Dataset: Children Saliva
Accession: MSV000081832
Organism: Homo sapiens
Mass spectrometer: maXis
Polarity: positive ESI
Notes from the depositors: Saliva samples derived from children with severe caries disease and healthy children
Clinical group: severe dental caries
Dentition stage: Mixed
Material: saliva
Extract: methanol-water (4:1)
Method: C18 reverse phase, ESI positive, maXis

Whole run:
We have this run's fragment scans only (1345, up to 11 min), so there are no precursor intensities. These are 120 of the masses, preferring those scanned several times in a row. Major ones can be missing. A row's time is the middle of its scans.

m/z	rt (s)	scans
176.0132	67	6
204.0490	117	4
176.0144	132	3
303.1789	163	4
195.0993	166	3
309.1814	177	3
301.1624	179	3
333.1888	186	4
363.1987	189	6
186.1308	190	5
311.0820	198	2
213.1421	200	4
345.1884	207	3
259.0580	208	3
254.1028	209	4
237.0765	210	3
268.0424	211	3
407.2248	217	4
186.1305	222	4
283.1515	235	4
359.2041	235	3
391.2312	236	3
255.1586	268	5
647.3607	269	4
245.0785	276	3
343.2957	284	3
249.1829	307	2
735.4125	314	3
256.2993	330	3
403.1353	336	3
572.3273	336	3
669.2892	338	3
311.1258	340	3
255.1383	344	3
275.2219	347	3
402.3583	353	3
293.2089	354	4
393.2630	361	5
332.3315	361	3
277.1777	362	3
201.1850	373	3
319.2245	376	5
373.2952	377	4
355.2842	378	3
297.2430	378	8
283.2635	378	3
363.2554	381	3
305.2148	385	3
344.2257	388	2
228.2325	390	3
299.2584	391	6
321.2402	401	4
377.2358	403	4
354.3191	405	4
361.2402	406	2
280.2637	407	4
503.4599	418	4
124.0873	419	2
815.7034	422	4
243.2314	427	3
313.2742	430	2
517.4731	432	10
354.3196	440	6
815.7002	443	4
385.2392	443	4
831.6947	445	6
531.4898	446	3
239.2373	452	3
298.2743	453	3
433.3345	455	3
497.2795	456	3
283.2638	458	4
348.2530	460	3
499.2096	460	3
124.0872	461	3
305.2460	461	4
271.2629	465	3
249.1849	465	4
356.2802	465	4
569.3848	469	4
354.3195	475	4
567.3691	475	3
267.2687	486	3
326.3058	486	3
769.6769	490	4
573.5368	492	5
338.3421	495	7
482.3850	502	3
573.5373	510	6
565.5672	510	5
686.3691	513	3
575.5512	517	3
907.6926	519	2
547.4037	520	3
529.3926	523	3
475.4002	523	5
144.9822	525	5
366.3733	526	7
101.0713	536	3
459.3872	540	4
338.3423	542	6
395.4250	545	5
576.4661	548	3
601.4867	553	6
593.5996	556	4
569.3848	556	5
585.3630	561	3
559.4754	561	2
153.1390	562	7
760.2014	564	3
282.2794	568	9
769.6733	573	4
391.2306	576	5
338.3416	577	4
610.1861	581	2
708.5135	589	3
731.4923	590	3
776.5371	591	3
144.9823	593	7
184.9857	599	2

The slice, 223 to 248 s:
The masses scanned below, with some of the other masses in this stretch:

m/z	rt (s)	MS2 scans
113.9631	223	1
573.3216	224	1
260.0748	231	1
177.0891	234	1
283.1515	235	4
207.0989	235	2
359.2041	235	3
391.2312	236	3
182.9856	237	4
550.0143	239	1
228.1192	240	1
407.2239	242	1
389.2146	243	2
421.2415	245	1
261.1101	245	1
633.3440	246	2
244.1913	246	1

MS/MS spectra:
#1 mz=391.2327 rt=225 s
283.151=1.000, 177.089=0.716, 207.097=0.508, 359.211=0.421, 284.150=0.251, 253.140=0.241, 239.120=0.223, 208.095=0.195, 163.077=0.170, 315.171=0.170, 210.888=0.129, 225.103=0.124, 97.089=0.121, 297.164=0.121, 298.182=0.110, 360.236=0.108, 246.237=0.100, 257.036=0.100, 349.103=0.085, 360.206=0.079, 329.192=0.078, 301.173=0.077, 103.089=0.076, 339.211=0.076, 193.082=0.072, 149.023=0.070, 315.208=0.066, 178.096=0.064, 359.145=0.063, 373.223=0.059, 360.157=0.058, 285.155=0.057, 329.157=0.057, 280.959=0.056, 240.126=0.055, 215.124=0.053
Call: Best ion formula, uncertain: C15H31N6O6+. Confidence 0.57.
Peak assignments:
- m/z 329.192 C13H25N6O4+ (loss of C2H6O2)
- m/z 329.157 C12H21N6O5+
- m/z 283.151 C13H21N3O4+•
- m/z 253.140 C9H21N2O6+ (loss of C6H10N4)
- m/z 215.124 C7H15N6O2+ (loss of C8H16O4)
- m/z 177.089 C7H9N6+
- m/z 149.023 C8H5O3+
Ranked candidates for C15H30N6O6 [M+H]+:
- Hexa(methoxymethyl)melamine, COCN(COC)c1nc(N(COC)COC)nc(N(COC)COC)n1 0.43
- other 0.57

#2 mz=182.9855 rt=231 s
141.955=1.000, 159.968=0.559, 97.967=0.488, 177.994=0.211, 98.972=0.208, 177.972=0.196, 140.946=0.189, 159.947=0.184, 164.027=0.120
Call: Likely iron adduct ion: FeC5H7N2O2+. Confidence 0.70.

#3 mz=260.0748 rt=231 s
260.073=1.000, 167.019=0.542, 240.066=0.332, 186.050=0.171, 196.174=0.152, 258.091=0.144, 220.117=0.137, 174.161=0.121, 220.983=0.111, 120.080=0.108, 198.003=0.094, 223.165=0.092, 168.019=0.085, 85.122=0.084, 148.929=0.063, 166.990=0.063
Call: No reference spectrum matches. No formula scored well. Low-mass fragments fit 120.080 C8H10N+.

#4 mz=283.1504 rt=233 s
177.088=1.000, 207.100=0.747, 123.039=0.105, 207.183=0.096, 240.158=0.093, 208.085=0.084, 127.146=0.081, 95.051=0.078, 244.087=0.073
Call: Best ion formula, uncertain: C11H19N6O3+. May be an in-source fragment. Confidence 0.80.
Peak assignments:
- m/z 177.088 C7H9N6+ (loss of C4H10O3)

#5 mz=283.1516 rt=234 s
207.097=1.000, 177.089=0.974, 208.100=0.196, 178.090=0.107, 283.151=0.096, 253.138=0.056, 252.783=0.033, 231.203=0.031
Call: Best ion formula, uncertain: C11H19N6O3+. May be an in-source fragment.

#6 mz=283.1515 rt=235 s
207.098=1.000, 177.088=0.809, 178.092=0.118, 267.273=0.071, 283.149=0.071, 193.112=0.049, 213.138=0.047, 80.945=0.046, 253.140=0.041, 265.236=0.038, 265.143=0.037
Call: Best ion formula, uncertain: C11H19N6O3+. May be an in-source fragment. Confidence 0.83.
Peak assignments:
- m/z 283.149 C11H19N6O3+ (precursor)
- m/z 253.140 C10H17N6O2+ (loss of CH2O)
- m/z 207.098 C8H11N6O+ (loss of C3H8O2)
- m/z 177.088 C7H9N6+ (loss of C4H10O3)

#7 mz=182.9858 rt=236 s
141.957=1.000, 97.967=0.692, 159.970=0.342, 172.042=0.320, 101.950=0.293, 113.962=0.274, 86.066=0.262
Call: Likely inorganic or metal-containing ion. A better scan would help confirm this. Confidence 0.75.

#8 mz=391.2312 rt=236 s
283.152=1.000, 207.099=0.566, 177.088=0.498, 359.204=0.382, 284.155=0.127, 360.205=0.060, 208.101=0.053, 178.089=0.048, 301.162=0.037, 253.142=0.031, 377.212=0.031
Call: Level 2: Hexa(methoxymethyl)melamine | C15H30N6O6 | [M+H]+ | COCN(COC)c1nc(N(COC)COC)nc(N(COC)COC)n1 Regioisomers cannot be ruled out by MS2. Belongs to Organic nitrogen compounds / Organonitrogen compounds.
Peak assignments:
- m/z 377.212 C14H29N6O6+ (loss of CH2)
- m/z 359.204 C14H27N6O5+ (loss of CH4O)
- m/z 301.162 C11H21N6O4+ (loss of C4H10O2)
- m/z 283.152 C13H21N3O4+•

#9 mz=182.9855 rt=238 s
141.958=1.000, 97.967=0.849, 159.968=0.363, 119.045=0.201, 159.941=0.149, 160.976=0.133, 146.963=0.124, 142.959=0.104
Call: Likely inorganic or metal-containing ion. Confidence 0.80.

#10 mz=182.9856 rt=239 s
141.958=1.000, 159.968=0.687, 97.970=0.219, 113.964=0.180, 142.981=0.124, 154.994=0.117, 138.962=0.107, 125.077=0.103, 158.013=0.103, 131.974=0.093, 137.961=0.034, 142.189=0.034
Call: Likely inorganic or metal-containing ion. Confidence 0.80.

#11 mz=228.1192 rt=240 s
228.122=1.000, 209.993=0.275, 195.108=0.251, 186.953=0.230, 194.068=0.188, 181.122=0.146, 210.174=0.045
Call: Best ion formula, uncertain: C9H19NNaO4+. Another ion of the same compound would help confirm this.

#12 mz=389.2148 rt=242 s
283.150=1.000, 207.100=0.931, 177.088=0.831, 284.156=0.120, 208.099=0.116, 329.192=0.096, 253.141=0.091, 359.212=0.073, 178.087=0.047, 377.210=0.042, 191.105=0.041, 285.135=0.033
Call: Ion C15H29N6O6+, likely [M+H]+ of C15H28N6O6; structure open. Confidence 0.75.
Peak assignments:
- m/z 329.192 C13H25N6O4+ (loss of C2H4O2)
- m/z 283.150 C11H19N6O3+ (loss of C4H10O3)
- m/z 207.100 C8H11N6O+
- m/z 191.105 C8H11N6+
- m/z 178.087 C10H12NO2+
- m/z 177.088 C7H9N6+
Ranked candidates for C15H28N6O6 [M+H]+:
- COCN(COC)c1nc(N(COC)COC)nc(N2COC(C)OC2)n1 0.09
- COCN(CC=O)c1nc(N(COC)COC)nc(N(COC)COC)n1 0.06
- other 0.85

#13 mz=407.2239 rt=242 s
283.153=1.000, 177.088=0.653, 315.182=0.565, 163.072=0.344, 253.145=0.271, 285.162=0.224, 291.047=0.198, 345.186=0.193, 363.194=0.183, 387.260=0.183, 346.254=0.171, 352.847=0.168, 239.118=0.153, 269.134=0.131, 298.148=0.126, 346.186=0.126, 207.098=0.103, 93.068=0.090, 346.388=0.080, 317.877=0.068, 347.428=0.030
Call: Best ion formula, uncertain: C15H31N6O7+. A better scan would help confirm this. Confidence 0.72.
Peak assignments:
- m/z 346.186 C14H26N4O6+•
- m/z 345.186 C13H25N6O5+ (loss of C2H6O2)
- m/z 283.153 C13H21N3O4+•
- m/z 269.134 C9H21N2O7+ (loss of C6H10N4)
Ranked candidates for C15H30N6O7 [M+H]+:
- COCOCN(COC)c1nc(N(CO)COC)nc(N(COC)COC)n1 0.31
- other 0.69

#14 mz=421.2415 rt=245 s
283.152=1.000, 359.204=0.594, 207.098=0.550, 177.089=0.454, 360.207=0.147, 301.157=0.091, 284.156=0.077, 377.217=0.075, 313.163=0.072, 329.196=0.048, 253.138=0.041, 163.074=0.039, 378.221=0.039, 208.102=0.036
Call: [M+H]+ of C16H32N6O7, probably COCOCN(COC)c1nc(N(COC)COC)nc(N(COC)COC)n1. Confidence 0.73. Likely class: Organonitrogen compounds.
Peak assignments:
- m/z 377.217 C14H29N6O6+ (loss of C2H4O)
- m/z 359.204 C14H27N6O5+ (loss of C2H6O2)
- m/z 177.089 C7H9N6+
Ranked candidates for C16H32N6O7 [M+H]+:
- COCOCN(COC)c1nc(N(COC)COC)nc(N(COC)COC)n1 0.73
- other 0.27

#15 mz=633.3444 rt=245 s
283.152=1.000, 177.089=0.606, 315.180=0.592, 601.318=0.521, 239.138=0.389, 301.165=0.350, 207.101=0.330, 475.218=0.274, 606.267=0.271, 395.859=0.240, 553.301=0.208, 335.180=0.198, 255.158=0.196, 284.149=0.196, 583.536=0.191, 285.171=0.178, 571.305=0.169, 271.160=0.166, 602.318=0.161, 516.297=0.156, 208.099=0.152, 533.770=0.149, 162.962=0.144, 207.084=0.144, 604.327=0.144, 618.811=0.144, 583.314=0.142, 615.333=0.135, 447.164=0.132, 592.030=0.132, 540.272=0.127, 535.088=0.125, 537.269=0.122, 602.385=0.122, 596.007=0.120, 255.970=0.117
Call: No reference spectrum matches. No formula scored well. Precursor loses H2O to 615.333, CH4O to 601.318.

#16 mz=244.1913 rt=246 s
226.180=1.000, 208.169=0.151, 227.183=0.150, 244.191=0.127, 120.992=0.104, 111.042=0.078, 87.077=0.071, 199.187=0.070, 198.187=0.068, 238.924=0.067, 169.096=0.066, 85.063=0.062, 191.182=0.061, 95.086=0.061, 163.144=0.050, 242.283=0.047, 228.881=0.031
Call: The ion is C13H26NO3+. A better scan would help confirm this. Confidence 0.97.
Peak assignments:
- m/z 244.191 C13H26NO3+ (precursor)
- m/z 226.180 C13H24NO2+ (loss of H2O)
- m/z 208.169 C13H22NO+ (loss of 2 H2O)
- m/z 95.086 C7H11+ (loss of C6H15NO3)

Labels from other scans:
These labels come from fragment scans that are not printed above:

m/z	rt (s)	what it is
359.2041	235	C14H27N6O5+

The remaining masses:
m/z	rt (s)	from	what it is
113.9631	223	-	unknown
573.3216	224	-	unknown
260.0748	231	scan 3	unknown
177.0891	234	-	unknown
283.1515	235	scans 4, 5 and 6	tentatively C11H19N6O3+
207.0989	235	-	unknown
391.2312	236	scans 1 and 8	putatively Hexa(methoxymethyl)melamine, C15H30N6O6 [M+H]+, usually a lab contaminant
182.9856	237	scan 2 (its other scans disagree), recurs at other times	probably an iron adduct ion (perhaps background, or a peak's tail)
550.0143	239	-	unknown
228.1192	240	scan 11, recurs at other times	tentatively C9H19NNaO4+ (perhaps background, or a peak's tail)
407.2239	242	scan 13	tentatively C15H31N6O7+
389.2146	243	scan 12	probably C15H28N6O6 [M+H]+
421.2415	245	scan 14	likely COCOCN(COC)c1nc(N(COC)COC)nc(N(COC)COC)n1, C16H32N6O7 [M+H]+, usually a lab contaminant
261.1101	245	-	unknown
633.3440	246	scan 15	unknown
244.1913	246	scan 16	probably C13H26NO3+